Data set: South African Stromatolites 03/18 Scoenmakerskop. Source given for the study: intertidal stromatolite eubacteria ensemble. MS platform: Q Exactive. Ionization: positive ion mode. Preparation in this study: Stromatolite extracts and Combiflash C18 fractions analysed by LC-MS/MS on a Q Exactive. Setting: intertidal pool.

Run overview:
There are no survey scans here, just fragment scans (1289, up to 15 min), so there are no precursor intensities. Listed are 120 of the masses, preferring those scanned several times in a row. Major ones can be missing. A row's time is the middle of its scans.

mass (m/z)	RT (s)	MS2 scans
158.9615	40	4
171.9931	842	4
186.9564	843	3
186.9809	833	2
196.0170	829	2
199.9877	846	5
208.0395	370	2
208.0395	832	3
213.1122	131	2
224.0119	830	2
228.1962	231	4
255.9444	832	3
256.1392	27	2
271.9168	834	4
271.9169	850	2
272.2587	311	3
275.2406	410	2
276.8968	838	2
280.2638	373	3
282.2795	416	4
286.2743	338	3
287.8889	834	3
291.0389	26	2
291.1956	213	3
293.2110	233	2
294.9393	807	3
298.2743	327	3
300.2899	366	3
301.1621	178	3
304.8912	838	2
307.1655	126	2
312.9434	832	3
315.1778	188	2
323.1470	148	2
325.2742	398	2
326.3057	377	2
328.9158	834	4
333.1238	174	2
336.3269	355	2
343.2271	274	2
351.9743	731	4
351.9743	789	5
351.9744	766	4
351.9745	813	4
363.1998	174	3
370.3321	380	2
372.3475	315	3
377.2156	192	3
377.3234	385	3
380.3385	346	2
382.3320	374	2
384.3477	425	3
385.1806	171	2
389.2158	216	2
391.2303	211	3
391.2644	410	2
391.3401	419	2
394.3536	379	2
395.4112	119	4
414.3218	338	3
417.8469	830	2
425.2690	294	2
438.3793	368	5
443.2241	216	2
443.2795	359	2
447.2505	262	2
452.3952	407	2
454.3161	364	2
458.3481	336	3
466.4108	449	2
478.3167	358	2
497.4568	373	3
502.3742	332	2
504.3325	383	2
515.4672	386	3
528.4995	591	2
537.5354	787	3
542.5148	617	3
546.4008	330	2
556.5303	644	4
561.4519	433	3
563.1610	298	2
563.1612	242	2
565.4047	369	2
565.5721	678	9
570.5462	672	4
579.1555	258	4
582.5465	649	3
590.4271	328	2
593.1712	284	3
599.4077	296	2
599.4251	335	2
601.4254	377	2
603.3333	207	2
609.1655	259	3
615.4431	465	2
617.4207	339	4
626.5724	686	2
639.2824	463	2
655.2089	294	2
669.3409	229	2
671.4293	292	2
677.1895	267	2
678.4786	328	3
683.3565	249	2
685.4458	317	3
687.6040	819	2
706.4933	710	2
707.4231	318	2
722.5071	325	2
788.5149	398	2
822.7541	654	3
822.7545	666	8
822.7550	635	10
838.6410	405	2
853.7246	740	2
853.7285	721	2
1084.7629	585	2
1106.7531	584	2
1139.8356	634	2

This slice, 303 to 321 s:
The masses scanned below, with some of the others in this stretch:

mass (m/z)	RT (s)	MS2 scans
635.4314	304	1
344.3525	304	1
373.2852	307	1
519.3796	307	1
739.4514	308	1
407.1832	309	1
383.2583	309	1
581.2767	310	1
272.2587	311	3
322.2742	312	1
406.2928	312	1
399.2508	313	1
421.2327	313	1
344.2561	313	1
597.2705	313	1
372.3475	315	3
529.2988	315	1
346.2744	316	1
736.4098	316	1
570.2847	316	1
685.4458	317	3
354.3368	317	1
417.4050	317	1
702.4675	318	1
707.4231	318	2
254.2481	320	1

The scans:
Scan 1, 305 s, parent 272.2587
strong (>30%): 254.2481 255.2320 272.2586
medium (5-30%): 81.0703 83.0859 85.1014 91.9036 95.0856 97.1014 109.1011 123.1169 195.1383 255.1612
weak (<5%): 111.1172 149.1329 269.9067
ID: Tentative: Myristoyl Ethanolamide (C16H33NO2, [M+H]+), CCCCCCCCCCCCCC(=O)NCCO, or a close isomer. Shorthand NAE 14:0. Branching and double-bond position are not determined by this spectrum. Class: Organic nitrogen compounds / Organonitrogen compounds.
Fragment ions:
- m/z 81.0703 C6H9+
- m/z 83.0859 C6H11+
- m/z 85.1014 C6H13+
- m/z 95.0856 C7H11+
- m/z 97.1014 C7H13+
- m/z 109.1011 C8H13+
- m/z 111.1172 C8H15+
- m/z 123.1169 C9H15+
- m/z 254.2481 C16H32NO+
- m/z 255.2320 C16H31O2+
- m/z 272.2586 C16H34NO2+ (precursor)

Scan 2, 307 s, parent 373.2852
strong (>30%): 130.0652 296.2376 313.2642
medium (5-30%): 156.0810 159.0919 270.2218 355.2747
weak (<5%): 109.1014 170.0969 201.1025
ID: Ion C23H37N2O2+, likely [M+H]+ of C23H36N2O2; structure open. Class: Indoles and derivatives.
Chance of each structure for C23H36N2O2 [M+H]+:
- CCCCCCCCCCC(O)C(Cc1c[nH]c2ccccc12)NC(C)=O (in silico) (0.20)
- not listed (0.80)
Fragment ions:
- m/z 109.1014 C8H13+
- m/z 130.0652 C9H8N+
- m/z 156.0810 C11H10N+
- m/z 159.0919 C10H11N2+
- m/z 170.0969 C12H12N+
- m/z 201.1025 C12H13N2O+
- m/z 270.2218 C19H28N+
- m/z 296.2376 C21H30N+
- m/z 313.2642 C21H33N2+
- m/z 355.2747 C23H35N2O+

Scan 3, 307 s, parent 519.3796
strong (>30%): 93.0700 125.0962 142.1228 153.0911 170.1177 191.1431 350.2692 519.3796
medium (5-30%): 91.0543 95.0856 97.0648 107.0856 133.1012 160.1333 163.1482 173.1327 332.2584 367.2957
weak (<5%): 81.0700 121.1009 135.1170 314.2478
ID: Composition C30H51N2O5+; not identified further.
Fragment ions:
- m/z 81.0700 C6H9+
- m/z 91.0543 C7H7+
- m/z 93.0700 C7H9+
- m/z 95.0856 C7H11+
- m/z 97.0648 C6H9O+
- m/z 107.0856 C8H11+
- m/z 121.1009 C9H13+
- m/z 125.0962 C8H13O+
- m/z 133.1012 C10H13+
- m/z 135.1170 C10H15+
- m/z 142.1228 C8H16NO+
- m/z 153.0911 C9H13O2+
- m/z 160.1333 C8H18NO2+
- m/z 163.1482 C12H19+
- m/z 170.1177 C9H16NO2+
- m/z 173.1327 C13H17+
- m/z 191.1431 C13H19O+
- m/z 314.2478 C21H32NO+
- m/z 332.2584 C21H34NO2+
- m/z 350.2692 C21H36NO3+
- m/z 367.2957 C21H39N2O3+
- m/z 519.3796 C30H51N2O5+ (precursor)

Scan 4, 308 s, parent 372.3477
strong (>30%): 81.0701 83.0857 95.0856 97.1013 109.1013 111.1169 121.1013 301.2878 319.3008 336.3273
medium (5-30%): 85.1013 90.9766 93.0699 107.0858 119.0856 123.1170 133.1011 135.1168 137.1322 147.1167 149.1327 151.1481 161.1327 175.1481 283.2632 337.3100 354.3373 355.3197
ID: Composition C22H46NO3+; not identified further.
Fragment ions:
- m/z 81.0701 C6H9+
- m/z 83.0857 C6H11+
- m/z 85.1013 C6H13+
- m/z 93.0699 C7H9+
- m/z 95.0856 C7H11+
- m/z 97.1013 C7H13+
- m/z 107.0858 C8H11+
- m/z 109.1013 C8H13+
- m/z 111.1169 C8H15+
- m/z 119.0856 C9H11+
- m/z 121.1013 C9H13+
- m/z 123.1170 C9H15+
- m/z 133.1011 C10H13+
- m/z 135.1168 C10H15+
- m/z 137.1322 C10H17+
- m/z 147.1167 C11H15+
- m/z 149.1327 C11H17+
- m/z 151.1481 C11H19+
- m/z 161.1327 C12H17+
- m/z 175.1481 C13H19+
- m/z 283.2632 C18H35O2+
- m/z 319.3008 C22H39O+
- m/z 336.3273 C22H42NO+
- m/z 337.3100 C22H41O2+
- m/z 354.3373 C22H44NO2+
- m/z 355.3197 C22H43O3+

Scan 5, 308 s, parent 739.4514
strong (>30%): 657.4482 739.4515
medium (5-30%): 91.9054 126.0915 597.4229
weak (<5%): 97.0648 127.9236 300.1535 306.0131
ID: Low-mass fragments fit 126.0915 C7H12NO+, 97.0648 C6H9O+.

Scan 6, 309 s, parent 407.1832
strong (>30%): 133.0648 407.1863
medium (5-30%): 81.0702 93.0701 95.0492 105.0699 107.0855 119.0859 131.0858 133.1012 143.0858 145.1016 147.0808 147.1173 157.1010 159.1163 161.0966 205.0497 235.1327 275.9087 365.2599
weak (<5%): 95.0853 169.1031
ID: Best ion formula, uncertain: C23H28NaO5+. Class: Benzene and substituted derivatives. A better scan would help confirm this.
Fragment ions:
- m/z 81.0702 C6H9+
- m/z 93.0701 C7H9+
- m/z 95.0492 C6H7O+
- m/z 95.0853 C7H11+
- m/z 105.0699 C8H9+
- m/z 107.0855 C8H11+
- m/z 119.0859 C9H11+
- m/z 131.0858 C10H11+
- m/z 133.0648 C9H9O+
- m/z 133.1012 C10H13+
- m/z 143.0858 C11H11+
- m/z 145.1016 C11H13+
- m/z 147.0808 C10H11O+
- m/z 147.1173 C11H15+
- m/z 157.1010 C12H13+
- m/z 159.1163 C12H15+
- m/z 161.0966 C11H13O+
- m/z 205.0497 C11H9O4+
- m/z 235.1327 C14H19O3+
- m/z 407.1863 C23H28NaO5+ (precursor)

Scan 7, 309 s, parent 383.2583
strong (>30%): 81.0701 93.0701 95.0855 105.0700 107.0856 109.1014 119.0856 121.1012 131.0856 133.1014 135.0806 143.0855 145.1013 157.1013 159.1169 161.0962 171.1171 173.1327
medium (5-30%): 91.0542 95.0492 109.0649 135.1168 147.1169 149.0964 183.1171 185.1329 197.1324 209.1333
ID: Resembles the [M+H]+ spectrum of dydrogesterone (CC(=O)C1CCC2C3C=CC4=CC(=O)CCC4(C)C3CCC12C, m/z 313.2162); the precursor differs by +C4H6O. Likely C25H34O3, observed as [M+H]+. The link is tentative.
Fragment ions:
- m/z 81.0701 C6H9+
- m/z 91.0542 C7H7+
- m/z 93.0701 C7H9+
- m/z 95.0855 C7H11+
- m/z 105.0700 C8H9+
- m/z 107.0856 C8H11+
- m/z 109.0649 C7H9O+
- m/z 109.1014 C8H13+
- m/z 119.0856 C9H11+
- m/z 121.1012 C9H13+
- m/z 131.0856 C10H11+
- m/z 133.1014 C10H13+
- m/z 143.0855 C11H11+
- m/z 145.1013 C11H13+
- m/z 147.1169 C11H15+
- m/z 149.0964 C10H13O+
- m/z 157.1013 C12H13+
- m/z 159.1169 C12H15+
- m/z 161.0962 C11H13O+
- m/z 171.1171 C13H15+
- m/z 173.1327 C13H17+
- m/z 183.1171 C14H15+
- m/z 185.1329 C14H17+
- m/z 197.1324 C15H17+
- m/z 209.1333 C16H17+

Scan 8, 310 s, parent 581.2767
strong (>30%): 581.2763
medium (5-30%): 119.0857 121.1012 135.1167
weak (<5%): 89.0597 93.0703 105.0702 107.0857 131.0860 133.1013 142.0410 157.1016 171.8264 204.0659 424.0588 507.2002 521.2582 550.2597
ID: Low-mass fragments fit 157.1016 C12H13+, 135.1167 C10H15+, 133.1013 C10H13+, 131.0860 C10H11+, 121.1012 C9H13+, 119.0857 C9H11+, 107.0857 C8H11+, 105.0702 C8H9+, 93.0703 C7H9+, 89.0597 C4H9O2+.

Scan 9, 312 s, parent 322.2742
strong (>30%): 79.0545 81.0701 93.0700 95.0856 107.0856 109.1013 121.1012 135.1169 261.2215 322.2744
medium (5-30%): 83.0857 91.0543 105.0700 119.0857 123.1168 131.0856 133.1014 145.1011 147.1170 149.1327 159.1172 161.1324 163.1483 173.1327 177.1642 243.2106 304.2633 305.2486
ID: A weak lead: NAE 18:3, C20H35NO2, [M+H]+.
Fragment ions:
- m/z 79.0545 C6H7+
- m/z 81.0701 C6H9+
- m/z 83.0857 C6H11+
- m/z 91.0543 C7H7+
- m/z 93.0700 C7H9+
- m/z 95.0856 C7H11+
- m/z 105.0700 C8H9+
- m/z 107.0856 C8H11+
- m/z 109.1013 C8H13+
- m/z 119.0857 C9H11+
- m/z 121.1012 C9H13+
- m/z 123.1168 C9H15+
- m/z 131.0856 C10H11+
- m/z 133.1014 C10H13+
- m/z 135.1169 C10H15+
- m/z 145.1011 C11H13+
- m/z 147.1170 C11H15+
- m/z 149.1327 C11H17+
- m/z 159.1172 C12H15+
- m/z 161.1324 C12H17+
- m/z 163.1483 C12H19+
- m/z 173.1327 C13H17+
- m/z 177.1642 C13H21+
- m/z 243.2106 C18H27+
- m/z 261.2215 C18H29O+
- m/z 304.2633 C20H34NO+
- m/z 305.2486 C20H33O2+
- m/z 322.2744 C20H36NO2+ (precursor)

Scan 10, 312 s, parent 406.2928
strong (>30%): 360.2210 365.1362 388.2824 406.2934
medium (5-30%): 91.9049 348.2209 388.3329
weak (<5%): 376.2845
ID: Composition C22H41NNaO4+; not identified further. This ion alone may not settle the call.
Fragment ions:
- m/z 388.2824 C22H39NNaO3+
- m/z 406.2934 C22H41NNaO4+ (precursor)

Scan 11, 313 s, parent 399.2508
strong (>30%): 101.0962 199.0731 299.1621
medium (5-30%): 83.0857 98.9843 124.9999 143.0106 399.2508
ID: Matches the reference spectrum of Tri(butoxyethyl)phosphate. Formula C18H39O7P, ion [M+H]+, structure CCCCOCCOP(=O)(OCCOCCCC)OCCOCCCC. Belongs to Organic acids and derivatives / Organic phosphoric acids and derivatives.
Fragment ions:
- m/z 83.0857 C6H11+
- m/z 98.9843 H4O4P+
- m/z 101.0962 C6H13O+ (*CCOCCCC)
- m/z 124.9999 C2H6O4P+
- m/z 143.0106 C2H8O5P+
- m/z 199.0731 C6H16O5P+
- m/z 299.1621 C12H28O6P+ (*OP(=O)(OCCOCCCC)OCCOCCCC)
- m/z 399.2508 C18H40O7P+ (precursor)

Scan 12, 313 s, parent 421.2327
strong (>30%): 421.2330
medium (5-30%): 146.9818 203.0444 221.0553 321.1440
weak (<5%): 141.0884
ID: Comes out with scan 11, and the two masses fit one molecule, C18H39O7P, as [M+H]+ there and [M+Na]+ here. The ion is then C18H39NaO7P+.
Chance of each structure for C18H39O7P [M+Na]+:
- Tri(butoxyethyl)phosphate, CCCCOCCOP(=O)(OCCOCCCC)OCCOCCCC (0.14)
- not listed (0.86)
Fragment ions:
- m/z 141.0884 C6H14NaO2+
- m/z 146.9818 C2H5NaO4P+
- m/z 203.0444 C6H13NaO4P+
- m/z 221.0553 C6H15NaO5P+
- m/z 321.1440 C12H27NaO6P+
- m/z 421.2330 C18H39NaO7P+ (precursor)

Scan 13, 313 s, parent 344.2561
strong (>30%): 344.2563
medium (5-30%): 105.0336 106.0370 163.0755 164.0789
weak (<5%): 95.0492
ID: Comes out with scan 9, and together they fit one molecule, C20H35NO2, as [M+H]+ there and [M+Na]+ here. A weak lead: NAE 18:3, C20H35NO2, [M+Na]+. This ion alone may not settle the call.
Fragment ions:
- m/z 95.0492 C6H7O+
- m/z 105.0336 C7H5O+
- m/z 163.0755 C10H11O2+
- m/z 344.2563 C20H35NNaO2+ (precursor)

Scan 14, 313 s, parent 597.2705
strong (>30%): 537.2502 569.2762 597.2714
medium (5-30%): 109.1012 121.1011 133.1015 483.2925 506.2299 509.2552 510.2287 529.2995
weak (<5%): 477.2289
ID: Ranked ion formulas (unconfirmed): C28H46NaO10S+ 0.17. Neutral losses: CO to 569.2762, C2H4O2 to 537.2502. Low-mass fragments fit 133.1015 C10H13+, 121.1011 C9H13+, 109.1012 C8H13+.

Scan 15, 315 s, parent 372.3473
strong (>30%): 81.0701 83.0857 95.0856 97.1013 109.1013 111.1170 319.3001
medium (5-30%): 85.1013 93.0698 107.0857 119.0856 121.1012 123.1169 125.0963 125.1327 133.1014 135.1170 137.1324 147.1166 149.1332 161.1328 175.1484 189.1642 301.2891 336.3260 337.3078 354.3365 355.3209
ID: Composition C22H46NO3+; not identified further.
Fragment ions:
- m/z 81.0701 C6H9+
- m/z 83.0857 C6H11+
- m/z 85.1013 C6H13+
- m/z 93.0698 C7H9+
- m/z 95.0856 C7H11+
- m/z 97.1013 C7H13+
- m/z 107.0857 C8H11+
- m/z 109.1013 C8H13+
- m/z 111.1170 C8H15+
- m/z 119.0856 C9H11+
- m/z 121.1012 C9H13+
- m/z 123.1169 C9H15+
- m/z 125.0963 C8H13O+
- m/z 125.1327 C9H17+
- m/z 133.1014 C10H13+
- m/z 135.1170 C10H15+
- m/z 137.1324 C10H17+
- m/z 147.1166 C11H15+
- m/z 149.1332 C11H17+
- m/z 161.1328 C12H17+
- m/z 175.1484 C13H19+
- m/z 189.1642 C14H21+
- m/z 301.2891 C22H37+
- m/z 319.3001 C22H39O+
- m/z 336.3260 C22H42NO+
- m/z 354.3365 C22H44NO2+
- m/z 355.3209 C22H43O3+

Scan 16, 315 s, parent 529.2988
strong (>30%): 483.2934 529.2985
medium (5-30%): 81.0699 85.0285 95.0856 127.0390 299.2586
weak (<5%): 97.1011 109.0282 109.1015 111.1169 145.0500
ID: Ion C25H46NaO10+, likely [M+Na]+ of C25H46O10; structure open. This ion alone may not settle the call.
Fragment ions:
- m/z 81.0699 C6H9+
- m/z 85.0285 C4H5O2+
- m/z 95.0856 C7H11+
- m/z 97.1011 C7H13+
- m/z 109.0282 C6H5O2+
- m/z 109.1015 C8H13+
- m/z 111.1169 C8H15+
- m/z 127.0390 C6H7O3+
- m/z 145.0500 C6H9O4+
- m/z 299.2586 C18H35O3+
- m/z 483.2934 C24H44NaO8+
- m/z 529.2985 C25H46NaO10+ (precursor)

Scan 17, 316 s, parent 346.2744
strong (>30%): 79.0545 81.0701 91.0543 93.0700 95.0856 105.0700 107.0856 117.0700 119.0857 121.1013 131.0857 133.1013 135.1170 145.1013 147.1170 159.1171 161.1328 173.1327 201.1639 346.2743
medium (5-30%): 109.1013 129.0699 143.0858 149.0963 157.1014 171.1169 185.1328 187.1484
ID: A weak lead: NAE 20:5, C22H35NO2, [M+H]+.
Fragment ions:
- m/z 79.0545 C6H7+
- m/z 81.0701 C6H9+
- m/z 91.0543 C7H7+
- m/z 93.0700 C7H9+
- m/z 95.0856 C7H11+
- m/z 105.0700 C8H9+
- m/z 107.0856 C8H11+
- m/z 109.1013 C8H13+
- m/z 117.0700 C9H9+
- m/z 119.0857 C9H11+
- m/z 121.1013 C9H13+
- m/z 129.0699 C10H9+
- m/z 131.0857 C10H11+
- m/z 133.1013 C10H13+
- m/z 135.1170 C10H15+
- m/z 143.0858 C11H11+
- m/z 145.1013 C11H13+
- m/z 147.1170 C11H15+
- m/z 149.0963 C10H13O+
- m/z 157.1014 C12H13+
- m/z 159.1171 C12H15+
- m/z 161.1328 C12H17+
- m/z 171.1169 C13H15+
- m/z 173.1327 C13H17+
- m/z 185.1328 C14H17+
- m/z 187.1484 C14H19+
- m/z 201.1639 C15H21+
- m/z 346.2743 C22H36NO2+ (precursor)

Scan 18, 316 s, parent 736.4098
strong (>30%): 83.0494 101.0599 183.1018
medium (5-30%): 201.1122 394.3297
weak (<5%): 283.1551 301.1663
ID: Best ion formula, uncertain: C35H62NO15+.
Fragment ions:
- m/z 83.0494 C5H7O+
- m/z 101.0599 C5H9O2+
- m/z 183.1018 C10H15O3+
- m/z 201.1122 C10H17O4+
- m/z 283.1551 C15H23O5+
- m/z 301.1663 C15H25O6+

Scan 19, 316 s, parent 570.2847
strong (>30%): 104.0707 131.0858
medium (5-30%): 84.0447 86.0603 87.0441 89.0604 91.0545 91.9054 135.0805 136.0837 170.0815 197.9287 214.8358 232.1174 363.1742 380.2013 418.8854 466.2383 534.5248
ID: Ranked ion formulas (unconfirmed): C35H40NO6+ 0.38. Low-mass fragments fit 170.0815 C8H12NO3+, 135.0805 C9H11O+, 131.0858 C10H11+, 104.0707 C4H10NO2+, 91.0545 C7H7+, 89.0604 C4H9O2+, 87.0441 C4H7O2+, 86.0603 C4H8NO+, 84.0447 C4H6NO+.

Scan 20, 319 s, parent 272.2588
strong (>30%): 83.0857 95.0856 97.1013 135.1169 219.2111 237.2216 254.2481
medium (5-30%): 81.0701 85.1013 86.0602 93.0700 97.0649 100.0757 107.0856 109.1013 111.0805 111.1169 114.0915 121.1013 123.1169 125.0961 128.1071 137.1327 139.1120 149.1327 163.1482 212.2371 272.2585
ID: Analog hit: 16-hydroxypalmitic acid | O=C(O)CCCCCCCCCCCCCCCO | [M+H]+ | delta -0.9840 | +HN -O. So [M+H]+ of C16H33NO2. Likely change: O replaced by NH (such as acid to amide). The formula is firmer than the structure.
Fragment ions:
- m/z 81.0701 C6H9+
- m/z 83.0857 C6H11+
- m/z 85.1013 C6H13+
- m/z 93.0700 C7H9+
- m/z 95.0856 C7H11+
- m/z 97.0649 C6H9O+
- m/z 97.1013 C7H13+
- m/z 100.0757 C5H10NO+
- m/z 107.0856 C8H11+
- m/z 109.1013 C8H13+
- m/z 111.0805 C7H11O+
- m/z 111.1169 C8H15+
- m/z 114.0915 C6H12NO+
- m/z 121.1013 C9H13+
- m/z 123.1169 C9H15+
- m/z 125.0961 C8H13O+
- m/z 128.1071 C7H14NO+
- m/z 135.1169 C10H15+
- m/z 137.1327 C10H17+
- m/z 139.1120 C9H15O+
- m/z 149.1327 C11H17+
- m/z 219.2111 C16H27+
- m/z 237.2216 C16H29O+
- m/z 254.2481 C16H32NO+
- m/z 272.2585 C16H34NO2+ (precursor)

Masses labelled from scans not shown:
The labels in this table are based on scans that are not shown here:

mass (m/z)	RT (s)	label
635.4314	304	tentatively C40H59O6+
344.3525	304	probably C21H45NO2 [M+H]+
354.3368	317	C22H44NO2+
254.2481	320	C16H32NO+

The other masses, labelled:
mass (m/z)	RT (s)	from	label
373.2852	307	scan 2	probably C23H36N2O2 [M+H]+
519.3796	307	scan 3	C30H51N2O5+
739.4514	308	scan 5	no label
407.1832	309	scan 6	tentatively C23H28NaO5+
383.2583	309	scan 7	probably C25H34O3 [M+H]+
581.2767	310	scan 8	no label
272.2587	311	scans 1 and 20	tentatively Myristoyl Ethanolamide or an isomer, C16H33NO2 [M+H]+
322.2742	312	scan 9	tentatively NAE 18:3, C20H35NO2 [M+H]+
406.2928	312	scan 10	probably C22H41NNaO4+
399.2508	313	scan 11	putatively Tri(butoxyethyl)phosphate, C18H39O7P [M+H]+, usually a lab contaminant
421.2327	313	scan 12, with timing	probably [M+Na]+ of the molecule that gives 399.2508 (putatively Tri(butoxyethyl)phosphate), usually a lab contaminant
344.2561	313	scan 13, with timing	probably [M+Na]+ of the molecule that gives 322.2742 (tentatively NAE 18:3)
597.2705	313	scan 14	no label
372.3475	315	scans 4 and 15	C22H46NO3+
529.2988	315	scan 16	probably C25H46O10 [M+Na]+
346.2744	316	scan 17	tentatively NAE 20:5, C22H35NO2 [M+H]+
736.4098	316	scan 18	tentatively C35H62NO15+
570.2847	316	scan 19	no label
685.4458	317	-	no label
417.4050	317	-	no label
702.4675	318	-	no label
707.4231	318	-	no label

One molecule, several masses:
- At 312 s, 2 masses probably come from one molecule, tentatively NAE 18:3 (C20H35NO2): 322.2742 [M+H]+ and 344.2561 [M+Na]+.
- At 313 s, 2 masses probably come from one molecule, putatively Tri(butoxyethyl)phosphate (C18H39O7P), usually a lab contaminant: 399.2508 [M+H]+ and 421.2327 [M+Na]+.